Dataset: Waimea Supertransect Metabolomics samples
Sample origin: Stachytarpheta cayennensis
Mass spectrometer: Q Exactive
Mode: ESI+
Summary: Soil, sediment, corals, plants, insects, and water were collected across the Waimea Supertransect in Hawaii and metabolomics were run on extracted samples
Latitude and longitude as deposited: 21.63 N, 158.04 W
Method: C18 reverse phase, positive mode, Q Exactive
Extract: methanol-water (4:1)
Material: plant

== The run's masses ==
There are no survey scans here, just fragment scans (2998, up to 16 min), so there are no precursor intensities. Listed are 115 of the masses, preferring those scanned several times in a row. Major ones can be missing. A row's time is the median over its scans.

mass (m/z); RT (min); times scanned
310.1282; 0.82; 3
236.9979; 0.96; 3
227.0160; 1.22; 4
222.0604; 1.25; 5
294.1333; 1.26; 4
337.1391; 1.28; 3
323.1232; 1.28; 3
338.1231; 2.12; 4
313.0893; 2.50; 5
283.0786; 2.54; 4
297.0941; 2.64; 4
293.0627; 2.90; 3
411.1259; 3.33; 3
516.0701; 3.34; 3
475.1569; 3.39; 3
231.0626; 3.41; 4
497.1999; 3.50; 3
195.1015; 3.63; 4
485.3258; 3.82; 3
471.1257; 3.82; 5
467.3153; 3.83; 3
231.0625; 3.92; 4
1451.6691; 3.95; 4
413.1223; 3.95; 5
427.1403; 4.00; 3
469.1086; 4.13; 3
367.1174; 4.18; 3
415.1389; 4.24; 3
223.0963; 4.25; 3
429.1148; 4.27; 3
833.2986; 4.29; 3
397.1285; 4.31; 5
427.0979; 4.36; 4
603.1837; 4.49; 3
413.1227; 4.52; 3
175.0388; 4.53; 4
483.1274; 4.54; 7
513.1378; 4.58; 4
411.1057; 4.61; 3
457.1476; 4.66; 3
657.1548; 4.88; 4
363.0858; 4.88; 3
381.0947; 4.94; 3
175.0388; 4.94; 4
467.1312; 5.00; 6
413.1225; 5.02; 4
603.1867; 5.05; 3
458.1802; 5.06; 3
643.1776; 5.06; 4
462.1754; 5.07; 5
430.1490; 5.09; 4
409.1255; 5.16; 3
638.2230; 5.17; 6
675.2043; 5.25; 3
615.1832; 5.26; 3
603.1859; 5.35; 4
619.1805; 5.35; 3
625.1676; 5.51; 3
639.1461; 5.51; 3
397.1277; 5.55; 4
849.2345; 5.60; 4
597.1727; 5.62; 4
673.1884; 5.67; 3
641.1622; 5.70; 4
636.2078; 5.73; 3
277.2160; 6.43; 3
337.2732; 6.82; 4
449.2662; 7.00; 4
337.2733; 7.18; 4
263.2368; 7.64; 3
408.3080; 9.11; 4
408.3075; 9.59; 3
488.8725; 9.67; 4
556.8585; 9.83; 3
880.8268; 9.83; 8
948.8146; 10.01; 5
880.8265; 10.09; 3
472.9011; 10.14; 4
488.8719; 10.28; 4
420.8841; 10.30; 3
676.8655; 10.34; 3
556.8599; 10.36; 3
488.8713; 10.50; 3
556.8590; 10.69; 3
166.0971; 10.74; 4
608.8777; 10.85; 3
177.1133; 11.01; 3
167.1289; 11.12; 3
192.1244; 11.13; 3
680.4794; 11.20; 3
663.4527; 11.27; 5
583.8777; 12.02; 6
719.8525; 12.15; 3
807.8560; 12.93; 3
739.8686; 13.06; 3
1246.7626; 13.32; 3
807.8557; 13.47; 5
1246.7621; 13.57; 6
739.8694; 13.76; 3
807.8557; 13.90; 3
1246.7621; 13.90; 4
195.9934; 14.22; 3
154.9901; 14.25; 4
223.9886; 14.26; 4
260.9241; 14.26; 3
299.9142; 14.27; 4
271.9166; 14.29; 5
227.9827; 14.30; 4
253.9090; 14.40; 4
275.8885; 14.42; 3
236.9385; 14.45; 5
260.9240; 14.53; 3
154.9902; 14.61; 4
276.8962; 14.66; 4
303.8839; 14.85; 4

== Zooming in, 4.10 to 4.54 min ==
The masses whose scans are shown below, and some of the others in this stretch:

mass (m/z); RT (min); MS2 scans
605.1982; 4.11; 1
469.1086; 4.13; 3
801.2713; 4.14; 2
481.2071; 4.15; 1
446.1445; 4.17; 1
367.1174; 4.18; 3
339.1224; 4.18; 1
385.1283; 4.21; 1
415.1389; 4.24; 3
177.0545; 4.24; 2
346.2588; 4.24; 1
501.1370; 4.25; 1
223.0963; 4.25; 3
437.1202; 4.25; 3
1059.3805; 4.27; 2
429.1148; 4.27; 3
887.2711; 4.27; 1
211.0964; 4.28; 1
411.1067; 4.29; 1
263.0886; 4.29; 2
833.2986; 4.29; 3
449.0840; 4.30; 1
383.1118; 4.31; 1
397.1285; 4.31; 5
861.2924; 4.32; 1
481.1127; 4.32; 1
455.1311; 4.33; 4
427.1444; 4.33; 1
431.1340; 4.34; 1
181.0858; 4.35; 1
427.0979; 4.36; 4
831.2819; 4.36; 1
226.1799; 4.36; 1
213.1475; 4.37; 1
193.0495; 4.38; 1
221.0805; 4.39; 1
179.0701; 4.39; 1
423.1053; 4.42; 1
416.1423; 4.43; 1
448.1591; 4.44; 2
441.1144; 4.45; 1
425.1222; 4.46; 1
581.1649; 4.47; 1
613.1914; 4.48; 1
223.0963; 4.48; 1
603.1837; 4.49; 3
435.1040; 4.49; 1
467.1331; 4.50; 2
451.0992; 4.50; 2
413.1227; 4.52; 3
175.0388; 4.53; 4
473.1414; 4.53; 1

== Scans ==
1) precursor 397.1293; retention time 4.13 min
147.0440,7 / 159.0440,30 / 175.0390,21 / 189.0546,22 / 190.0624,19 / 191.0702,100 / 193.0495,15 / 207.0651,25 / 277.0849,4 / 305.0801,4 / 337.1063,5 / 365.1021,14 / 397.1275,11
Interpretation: The ion is C22H21O7+. (p = 0.97).
Peak formulas, by exact mass: 147.0440 = C9H7O2+; 159.0440 = C10H7O2+; 175.0390 = C10H7O3+; 189.0546 = C11H9O3+; 190.0624 = C11H10O3+•; 191.0702 = C11H11O3+; 193.0495 = C10H9O4+; 207.0651 = C11H11O4+; 365.1021 = C21H17O6+ loss of CH4O; 397.1275 = C22H21O7+ (precursor)
Structure candidates for C22H20O7 [M+H]+, most likely first: Preussomerin YT2, COC1CCC23Oc4cccc5c4C(Oc4ccc(O)c1c42)(O3)C(OC)CC5=O: 0.13; COC(=O)C1=COC2OC3C(=Cc4ccc(C)c(OC)c4)C(=O)OC34C=CC1C24: 0.03; none of these: 0.84

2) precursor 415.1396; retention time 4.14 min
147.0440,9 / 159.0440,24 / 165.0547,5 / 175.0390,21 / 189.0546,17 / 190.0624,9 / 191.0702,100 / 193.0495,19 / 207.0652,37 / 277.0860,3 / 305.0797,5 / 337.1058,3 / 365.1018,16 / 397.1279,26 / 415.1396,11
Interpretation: The ion is C22H23O8+. (p = 1.00).
Peak formulas, by exact mass: 147.0440 = C9H7O2+; 159.0440 = C10H7O2+; 165.0547 = C9H9O3+; 175.0390 = C10H7O3+; 189.0546 = C11H9O3+; 191.0702 = C11H11O3+; 193.0495 = C10H9O4+; 207.0652 = C11H11O4+; 365.1018 = C21H17O6+; 397.1279 = C22H21O7+ loss of H2O; 415.1396 = C22H23O8+ (precursor)

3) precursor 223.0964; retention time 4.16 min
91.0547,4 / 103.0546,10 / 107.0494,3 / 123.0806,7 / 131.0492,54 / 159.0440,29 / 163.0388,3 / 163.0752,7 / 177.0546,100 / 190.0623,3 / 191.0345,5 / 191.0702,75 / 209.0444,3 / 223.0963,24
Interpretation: The ion is C12H15O4+. (p = 1.00).
Peak formulas, by exact mass: 103.0546 = C8H7+; 123.0806 = C8H11O+; 131.0492 = C9H7O+ loss of C3H8O3; 159.0440 = C10H7O2+; 163.0752 = C10H11O2+ loss of C2H4O2; 177.0546 = C10H9O3+ loss of C2H6O; 191.0702 = C11H11O3+ loss of CH4O; 223.0963 = C12H15O4+ (precursor)

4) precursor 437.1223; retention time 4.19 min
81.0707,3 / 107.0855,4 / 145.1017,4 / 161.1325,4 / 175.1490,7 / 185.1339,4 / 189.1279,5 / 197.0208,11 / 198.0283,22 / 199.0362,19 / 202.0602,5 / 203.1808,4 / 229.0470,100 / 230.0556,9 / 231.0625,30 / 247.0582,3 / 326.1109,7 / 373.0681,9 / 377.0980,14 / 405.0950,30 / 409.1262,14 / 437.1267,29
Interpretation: C22H22NaO8+; most likely C22H22O8 as [M+Na]+. No structure assigned. (p = 0.93).
Peak formulas, by exact mass: 145.1017 = C11H13+; 189.1279 = C13H17O+; 197.0208 = C10H6NaO3+; 198.0283 = C10H7NaO3+•; 199.0362 = C10H8NaO3+; 229.0470 = C11H10NaO4+; 231.0625 = C11H12NaO4+; 405.0950 = C21H18NaO7+ loss of CH4O; 409.1262 = C21H22NaO7+ loss of CO; 437.1267 = C22H22NaO8+ (precursor)

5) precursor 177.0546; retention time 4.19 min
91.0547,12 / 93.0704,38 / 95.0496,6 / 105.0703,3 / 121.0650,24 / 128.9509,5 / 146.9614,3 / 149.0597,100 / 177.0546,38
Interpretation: The ion is C10H9O3+. (p = 1.00). Likely class: Benzofurans. Possibly formed in the source.
Peak formulas, by exact mass: 91.0547 = C7H7+ loss of C3H2O3; 93.0704 = C7H9+ loss of C3O3; 95.0496 = C6H7O+ loss of C4H2O2; 121.0650 = C8H9O+ loss of C2O2; 149.0597 = C9H9O2+ loss of CO; 177.0546 = C10H9O3+ (precursor)

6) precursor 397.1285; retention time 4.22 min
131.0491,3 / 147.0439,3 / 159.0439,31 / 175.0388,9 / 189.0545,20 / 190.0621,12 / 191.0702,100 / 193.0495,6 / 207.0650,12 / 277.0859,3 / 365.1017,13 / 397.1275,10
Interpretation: The ion is C22H21O7+. (p = 0.97).
Peak formulas, by exact mass: 159.0439 = C10H7O2+; 175.0388 = C10H7O3+; 189.0545 = C11H9O3+; 190.0621 = C11H10O3+•; 191.0702 = C11H11O3+; 193.0495 = C10H9O4+; 207.0650 = C11H11O4+; 365.1017 = C21H17O6+ loss of CH4O; 397.1275 = C22H21O7+ (precursor)
Structure candidates for C22H20O7 [M+H]+, most likely first: Preussomerin YT2, COC1CCC23Oc4cccc5c4C(Oc4ccc(O)c1c42)(O3)C(OC)CC5=O: 0.14; COC(=O)C1=COC2OC3C(=Cc4ccc(C)c(OC)c4)C(=O)OC34C=CC1C24: 0.03; none of these: 0.83

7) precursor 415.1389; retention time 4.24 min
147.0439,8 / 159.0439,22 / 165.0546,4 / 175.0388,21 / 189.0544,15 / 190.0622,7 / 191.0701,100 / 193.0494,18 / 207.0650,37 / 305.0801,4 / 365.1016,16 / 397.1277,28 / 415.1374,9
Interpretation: Elutes with scan 4, and the two masses fit one molecule, C22H22O8, as [M+Na]+ there and [M+H]+ here. That would make the ion C22H23O8+.
Peak formulas, by exact mass: 147.0439 = C9H7O2+; 159.0439 = C10H7O2+; 165.0546 = C9H9O3+; 175.0388 = C10H7O3+; 189.0544 = C11H9O3+; 191.0701 = C11H11O3+; 193.0494 = C10H9O4+; 207.0650 = C11H11O4+; 365.1016 = C21H17O6+; 397.1277 = C22H21O7+ loss of H2O; 415.1374 = C22H23O8+ (precursor)

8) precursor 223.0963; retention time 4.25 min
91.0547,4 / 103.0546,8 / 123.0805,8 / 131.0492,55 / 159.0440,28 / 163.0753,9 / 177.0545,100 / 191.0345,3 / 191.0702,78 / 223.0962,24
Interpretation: The ion is C12H15O4+. (p = 1.00).
Peak formulas, by exact mass: 103.0546 = C8H7+; 123.0805 = C8H11O+; 131.0492 = C9H7O+ loss of C3H8O3; 159.0440 = C10H7O2+; 163.0753 = C10H11O2+ loss of C2H4O2; 177.0545 = C10H9O3+ loss of C2H6O; 191.0702 = C11H11O3+ loss of CH4O; 223.0962 = C12H15O4+ (precursor)

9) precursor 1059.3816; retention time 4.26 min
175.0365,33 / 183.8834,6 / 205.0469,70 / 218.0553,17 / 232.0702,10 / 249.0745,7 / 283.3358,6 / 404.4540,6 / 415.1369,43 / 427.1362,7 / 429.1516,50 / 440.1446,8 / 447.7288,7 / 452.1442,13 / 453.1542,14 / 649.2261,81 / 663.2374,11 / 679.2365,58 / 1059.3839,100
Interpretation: Ion formula probably C53H64NaO21+. (p = 0.58).
Peak formulas, by exact mass: 175.0365 = C8H8NaO3+; 205.0469 = C9H10NaO4+; 218.0553 = C10H11NaO4+•; 232.0702 = C11H13NaO4+•; 249.0745 = C11H14NaO5+; 283.3358 = C20H43+; 415.1369 = C20H24NaO8+; 427.1362 = C21H24NaO8+; 429.1516 = C21H26NaO8+; 452.1442 = C23H25NaO8+•; 649.2261 = C33H38NaO12+; 663.2374 = C25H43O20+; 679.2365 = C34H40NaO13+; 1059.3839 = C53H64NaO21+ (precursor)
Structure candidates for C53H64O21 [M+Na]+, most likely first: COc1cc(C(O)C(CO)Oc2ccc(C(O)C(CO)Oc3c(OC)cc(C4OCC5C(c6cc(OC)c(OC(CO)C(O)c7cc(OC)c(O)c(OC)c7)c(OC)c6)OCC45)cc3OC)cc2OC)ccc1O (in silico): 0.06; COc1cc(C(O)C(CO)Oc2c(OC)cc(C(O)C(CO)Oc3c(OC)cc(C4OCC5C(c6cc(OC)c(OC(CO)C(O)c7ccc(O)c(OC)c7)c(OC)c6)OCC45)cc3OC)cc2OC)ccc1O (in silico): 0.05; none of these: 0.89

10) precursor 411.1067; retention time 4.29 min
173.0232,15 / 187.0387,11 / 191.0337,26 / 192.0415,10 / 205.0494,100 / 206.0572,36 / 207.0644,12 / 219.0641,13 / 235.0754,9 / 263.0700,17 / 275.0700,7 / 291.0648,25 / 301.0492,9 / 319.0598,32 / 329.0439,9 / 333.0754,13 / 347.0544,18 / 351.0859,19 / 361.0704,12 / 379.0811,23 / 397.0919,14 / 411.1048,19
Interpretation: Ion formula probably C22H19O8+. (p = 0.52).
Peak formulas, by exact mass: 187.0387 = C11H7O3+; 191.0337 = C10H7O4+; 192.0415 = C10H8O4+•; 205.0494 = C11H9O4+; 206.0572 = C11H10O4+•; 235.0754 = C16H11O2+; 263.0700 = C17H11O3+; 275.0700 = C18H11O3+; 291.0648 = C18H11O4+; 319.0598 = C19H11O5+ loss of C3H8O3; 333.0754 = C20H13O5+ loss of C2H6O3; 351.0859 = C20H15O6+ loss of C2H4O2; 361.0704 = C21H13O6+; 379.0811 = C21H15O7+ loss of CH4O; 397.0919 = C21H17O8+ loss of CH2; 411.1048 = C22H19O8+ (precursor)

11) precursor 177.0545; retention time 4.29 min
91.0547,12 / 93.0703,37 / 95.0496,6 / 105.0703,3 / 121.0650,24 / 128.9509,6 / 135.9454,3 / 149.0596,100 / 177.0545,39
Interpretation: The ion is C10H9O3+. (p = 1.00).
Peak formulas, by exact mass: 91.0547 = C7H7+ loss of C3H2O3; 93.0703 = C7H9+ loss of C3O3; 95.0496 = C6H7O+ loss of C4H2O2; 121.0650 = C8H9O+ loss of C2O2; 149.0596 = C9H9O2+ loss of CO; 177.0545 = C10H9O3+ (precursor)

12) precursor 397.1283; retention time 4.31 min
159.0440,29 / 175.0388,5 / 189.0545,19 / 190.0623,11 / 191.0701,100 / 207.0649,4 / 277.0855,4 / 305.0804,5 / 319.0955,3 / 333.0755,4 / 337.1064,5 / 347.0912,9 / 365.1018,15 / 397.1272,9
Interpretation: The ion is C22H21O7+. (p = 0.97).
Peak formulas, by exact mass: 159.0440 = C10H7O2+; 175.0388 = C10H7O3+; 189.0545 = C11H9O3+; 190.0623 = C11H10O3+•; 191.0701 = C11H11O3+; 333.0755 = C20H13O5+; 347.0912 = C21H15O5+; 365.1018 = C21H17O6+ loss of CH4O; 397.1272 = C22H21O7+ (precursor)
Structure candidates for C22H20O7 [M+H]+, most likely first: Preussomerin YT2, COC1CCC23Oc4cccc5c4C(Oc4ccc(O)c1c42)(O3)C(OC)CC5=O: 0.14; COC(=O)C1=COC2OC3C(=Cc4ccc(C)c(OC)c4)C(=O)OC34C=CC1C24: 0.03; none of these: 0.83

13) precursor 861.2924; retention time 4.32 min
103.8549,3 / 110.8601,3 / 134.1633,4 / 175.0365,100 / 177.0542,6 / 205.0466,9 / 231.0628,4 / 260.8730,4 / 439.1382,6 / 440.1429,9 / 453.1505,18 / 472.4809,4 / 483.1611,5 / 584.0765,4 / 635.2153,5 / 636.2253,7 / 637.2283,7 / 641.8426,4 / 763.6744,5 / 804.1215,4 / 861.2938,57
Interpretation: Ion formula probably C43H50NaO17+. (p = 0.66).
Peak formulas, by exact mass: 175.0365 = C8H8NaO3+; 177.0542 = C10H9O3+; 231.0628 = C11H12NaO4+; 453.1505 = C32H21O3+; 861.2938 = C43H50NaO17+ (precursor)

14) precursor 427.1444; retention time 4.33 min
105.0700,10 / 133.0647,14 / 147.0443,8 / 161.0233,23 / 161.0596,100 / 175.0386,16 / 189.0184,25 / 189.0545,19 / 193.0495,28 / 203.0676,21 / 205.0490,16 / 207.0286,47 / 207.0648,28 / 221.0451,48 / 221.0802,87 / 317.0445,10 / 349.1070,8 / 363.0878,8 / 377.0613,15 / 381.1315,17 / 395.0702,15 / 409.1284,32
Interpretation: Fragments with one fitting formula: 133.0647 C9H9O+, 105.0700 C8H9+.

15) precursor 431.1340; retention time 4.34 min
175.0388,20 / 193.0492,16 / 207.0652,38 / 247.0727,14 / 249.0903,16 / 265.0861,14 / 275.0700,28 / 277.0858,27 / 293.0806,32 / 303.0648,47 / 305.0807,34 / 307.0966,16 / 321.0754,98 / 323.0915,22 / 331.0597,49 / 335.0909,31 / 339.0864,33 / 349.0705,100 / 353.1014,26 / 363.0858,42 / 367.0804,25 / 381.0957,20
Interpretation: C22H23O9+; most likely C22H22O9 as [M+H]+. No structure assigned. (p = 0.75).
Peak formulas, by exact mass: 175.0388 = C10H7O3+; 193.0492 = C10H9O4+; 207.0652 = C11H11O4+; 265.0861 = C17H13O3+; 277.0858 = C18H13O3+; 293.0806 = C18H13O4+; 305.0807 = C19H13O4+; 307.0966 = C19H15O4+; 321.0754 = C19H13O5+; 323.0915 = C19H15O5+; 331.0597 = C20H11O5+; 339.0864 = C19H15O6+ loss of C3H8O3; 349.0705 = C20H13O6+

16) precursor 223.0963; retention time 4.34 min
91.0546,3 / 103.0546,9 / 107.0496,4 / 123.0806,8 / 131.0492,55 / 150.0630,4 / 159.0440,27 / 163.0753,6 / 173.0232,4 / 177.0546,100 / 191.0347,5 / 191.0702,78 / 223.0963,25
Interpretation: C12H15O4+; most likely C12H14O4 as [M+H]+. No structure assigned. (p = 0.91).
Peak formulas, by exact mass: 103.0546 = C8H7+; 123.0806 = C8H11O+; 131.0492 = C9H7O+ loss of C3H8O3; 159.0440 = C10H7O2+; 163.0753 = C10H11O2+ loss of C2H4O2; 177.0546 = C10H9O3+ loss of C2H6O; 191.0702 = C11H11O3+ loss of CH4O; 223.0963 = C12H15O4+ (precursor)
Structure candidates for C12H14O4 [M+H]+, most likely first: dimethyl 2-benzylpropanedioate, COC(=O)C(Cc1ccccc1)C(=O)OC: 0.06; dimethyl 3,3a,6,6a-tetrahydropentalene-1,4-dicarboxylate, COC(=O)C1=CCC2C(C(=O)OC)=CCC12: 0.04; none of these: 0.90

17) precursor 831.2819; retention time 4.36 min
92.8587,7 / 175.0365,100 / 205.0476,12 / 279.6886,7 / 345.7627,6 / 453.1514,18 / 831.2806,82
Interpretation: C42H48NaO16+; most likely C42H48O16 as [M+Na]+. No structure assigned. (p = 0.82).
Peak formulas, by exact mass: 175.0365 = C8H8NaO3+; 205.0476 = C9H10NaO4+; 453.1514 = C23H26NaO8+; 831.2806 = C42H48NaO16+ (precursor)
Structure candidates for C42H48O16 [M+Na]+, most likely first: COc1cc(C(=O)C(CO)Oc2c(OC)cc(C3OCC4C(c5cc(OC)c(OC(CO)C(O)c6ccc(O)c(OC)c6)c(OC)c5)OCC34)cc2OC)ccc1O (in silico): 0.07; COc1cc(C(=O)C(CO)Oc2ccc(C(O)C(CO)Oc3c(OC)cc(C4OCC5C(c6cc(OC)c(O)c(OC)c6)OCC45)cc3OC)cc2OC)ccc1O (in silico): 0.03; COc1cc(C(=O)C(CO)Oc2c(OC)cc(C3OCC4C(c5cc(OC)c(OC(CO)C(O)c6cccc(O)c6OC)c(OC)c5)OCC34)cc2OC)ccc1O (in silico): 0.03; none of these: 0.87

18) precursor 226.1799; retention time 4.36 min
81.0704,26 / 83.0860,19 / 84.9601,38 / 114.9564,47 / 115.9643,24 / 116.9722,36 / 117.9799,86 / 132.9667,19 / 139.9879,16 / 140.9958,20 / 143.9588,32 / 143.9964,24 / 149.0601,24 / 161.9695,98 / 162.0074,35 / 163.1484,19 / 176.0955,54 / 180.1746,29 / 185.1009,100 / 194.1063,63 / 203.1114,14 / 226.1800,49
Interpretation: Ion formula probably C13H24NO2+. Much of the strong signal is not assigned to this ion.

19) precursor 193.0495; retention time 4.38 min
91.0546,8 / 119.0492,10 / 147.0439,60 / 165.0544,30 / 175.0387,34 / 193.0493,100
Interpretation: The ion is C10H9O4+. (p = 1.00).
Peak formulas, by exact mass: 91.0546 = C7H7+; 119.0492 = C8H7O+ loss of C2H2O3; 147.0439 = C9H7O2+ loss of CH2O2; 165.0544 = C9H9O3+ loss of CO; 175.0387 = C10H7O3+ loss of H2O; 193.0493 = C10H9O4+ (precursor)

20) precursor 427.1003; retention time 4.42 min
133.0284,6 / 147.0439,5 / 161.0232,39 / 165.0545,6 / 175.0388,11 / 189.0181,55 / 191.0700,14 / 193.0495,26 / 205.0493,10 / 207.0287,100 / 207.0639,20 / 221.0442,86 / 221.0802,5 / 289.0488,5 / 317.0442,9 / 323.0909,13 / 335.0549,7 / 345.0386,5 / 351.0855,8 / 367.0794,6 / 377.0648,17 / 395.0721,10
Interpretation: Candidate ion formulas, none certain: C20H20NaO9+ 0.10.

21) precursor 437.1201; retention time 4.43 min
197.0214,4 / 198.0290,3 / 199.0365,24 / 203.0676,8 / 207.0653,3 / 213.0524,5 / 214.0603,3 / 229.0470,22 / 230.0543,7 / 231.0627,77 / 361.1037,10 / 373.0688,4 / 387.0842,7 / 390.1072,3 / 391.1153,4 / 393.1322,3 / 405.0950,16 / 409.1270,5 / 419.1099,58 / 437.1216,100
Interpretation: C22H22NaO8+; most likely C22H22O8 as [M+Na]+. No structure assigned. (p = 0.77).
Peak formulas, by exact mass: 197.0214 = C10H6NaO3+; 199.0365 = C10H8NaO3+; 203.0676 = C10H12NaO3+; 213.0524 = C11H10NaO3+; 229.0470 = C11H10NaO4+; 231.0627 = C11H12NaO4+; 391.1153 = C21H20NaO6+ loss of CH2O2; 405.0950 = C21H18NaO7+ loss of CH4O; 409.1270 = C21H22NaO7+ loss of CO; 419.1099 = C22H20NaO7+ loss of H2O; 437.1216 = C22H22NaO8+ (precursor)

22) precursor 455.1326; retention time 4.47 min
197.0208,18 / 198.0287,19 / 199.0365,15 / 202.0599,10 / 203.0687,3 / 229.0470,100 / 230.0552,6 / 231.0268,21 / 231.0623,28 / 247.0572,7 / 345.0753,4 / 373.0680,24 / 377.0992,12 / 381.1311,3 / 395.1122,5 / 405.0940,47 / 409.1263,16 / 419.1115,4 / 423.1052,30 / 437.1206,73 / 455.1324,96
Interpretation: Ion formula probably C22H24NaO9+. (p = 0.66).
Peak formulas, by exact mass: 197.0208 = C10H6NaO3+; 198.0287 = C10H7NaO3+•; 199.0365 = C10H8NaO3+; 229.0470 = C11H10NaO4+; 231.0268 = C10H8NaO5+; 231.0623 = C11H12NaO4+; 377.0992 = C20H18NaO6+ loss of C2H6O3; 395.1122 = C20H20NaO7+ loss of C2H4O2; 409.1263 = C21H22NaO7+ loss of CH2O2; 423.1052 = C21H20NaO8+ loss of CH4O; 437.1206 = C22H22NaO8+ loss of H2O; 455.1324 = C22H24NaO9+ (precursor)

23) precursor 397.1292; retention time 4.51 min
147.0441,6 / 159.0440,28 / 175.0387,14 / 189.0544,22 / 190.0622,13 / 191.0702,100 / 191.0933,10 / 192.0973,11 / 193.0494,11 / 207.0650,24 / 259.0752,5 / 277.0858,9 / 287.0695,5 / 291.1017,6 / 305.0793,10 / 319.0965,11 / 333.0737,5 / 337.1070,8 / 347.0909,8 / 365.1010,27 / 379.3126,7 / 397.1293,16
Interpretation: The ion is C22H21O7+. (p = 0.97).
Peak formulas, by exact mass: 147.0441 = C9H7O2+; 159.0440 = C10H7O2+; 175.0387 = C10H7O3+; 189.0544 = C11H9O3+; 190.0622 = C11H10O3+•; 191.0702 = C11H11O3+; 193.0494 = C10H9O4+; 207.0650 = C11H11O4+; 259.0752 = C18H11O2+; 277.0858 = C18H13O3+; 291.1017 = C19H15O3+; 319.0965 = C20H15O4+ loss of C2H6O3; 337.1070 = C20H17O5+ loss of C2H4O2; 397.1293 = C22H21O7+ (precursor)
Structure candidates for C22H20O7 [M+H]+, most likely first: Preussomerin YT2, COC1CCC23Oc4cccc5c4C(Oc4ccc(O)c1c42)(O3)C(OC)CC5=O: 0.13; COC(=O)C1=COC2OC3C(=Cc4ccc(C)c(OC)c4)C(=O)OC34C=CC1C24: 0.03; none of these: 0.84

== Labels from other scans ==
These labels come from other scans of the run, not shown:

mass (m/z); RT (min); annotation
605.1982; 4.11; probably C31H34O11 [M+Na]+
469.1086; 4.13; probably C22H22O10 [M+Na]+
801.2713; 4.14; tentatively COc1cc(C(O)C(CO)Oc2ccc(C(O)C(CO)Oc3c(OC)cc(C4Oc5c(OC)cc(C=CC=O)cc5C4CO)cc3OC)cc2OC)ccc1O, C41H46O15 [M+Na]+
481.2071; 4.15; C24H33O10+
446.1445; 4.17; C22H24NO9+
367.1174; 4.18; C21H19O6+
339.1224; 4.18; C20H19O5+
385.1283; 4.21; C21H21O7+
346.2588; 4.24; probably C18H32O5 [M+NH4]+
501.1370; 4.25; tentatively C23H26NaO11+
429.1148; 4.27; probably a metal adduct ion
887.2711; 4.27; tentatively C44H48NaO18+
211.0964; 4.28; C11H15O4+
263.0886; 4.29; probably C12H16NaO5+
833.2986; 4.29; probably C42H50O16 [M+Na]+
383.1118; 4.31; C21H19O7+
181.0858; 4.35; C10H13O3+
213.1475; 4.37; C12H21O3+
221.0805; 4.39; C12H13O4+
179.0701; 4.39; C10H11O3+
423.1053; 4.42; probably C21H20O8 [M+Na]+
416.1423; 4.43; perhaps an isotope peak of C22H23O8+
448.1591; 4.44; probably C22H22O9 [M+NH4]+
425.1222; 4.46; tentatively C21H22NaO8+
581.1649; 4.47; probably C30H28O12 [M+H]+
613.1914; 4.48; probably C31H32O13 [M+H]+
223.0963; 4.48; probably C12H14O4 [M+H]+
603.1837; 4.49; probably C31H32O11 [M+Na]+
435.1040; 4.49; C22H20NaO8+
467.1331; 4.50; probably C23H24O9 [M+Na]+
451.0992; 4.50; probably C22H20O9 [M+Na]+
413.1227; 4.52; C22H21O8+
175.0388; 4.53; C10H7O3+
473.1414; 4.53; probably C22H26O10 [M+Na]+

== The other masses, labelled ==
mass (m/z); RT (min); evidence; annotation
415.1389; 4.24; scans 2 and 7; C22H23O8+
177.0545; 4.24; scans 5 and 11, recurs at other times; C10H9O3+ (perhaps background, or a peak's tail)
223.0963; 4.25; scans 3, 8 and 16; probably C12H14O4 [M+H]+
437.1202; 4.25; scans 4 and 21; probably C22H22O8 [M+Na]+
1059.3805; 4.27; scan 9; tentatively C53H64NaO21+
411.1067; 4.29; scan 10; tentatively C22H19O8+
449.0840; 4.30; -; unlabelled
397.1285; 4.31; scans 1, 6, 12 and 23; C22H21O7+
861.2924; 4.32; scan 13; tentatively C43H50NaO17+
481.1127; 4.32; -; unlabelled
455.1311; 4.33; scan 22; tentatively C22H24NaO9+
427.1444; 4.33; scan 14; unlabelled
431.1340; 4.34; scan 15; probably C22H22O9 [M+H]+
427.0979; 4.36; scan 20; unlabelled
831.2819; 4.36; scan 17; probably C42H48O16 [M+Na]+
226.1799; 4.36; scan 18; tentatively C13H24NO2+ (the spectrum may be mixed)
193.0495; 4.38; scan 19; C10H9O4+
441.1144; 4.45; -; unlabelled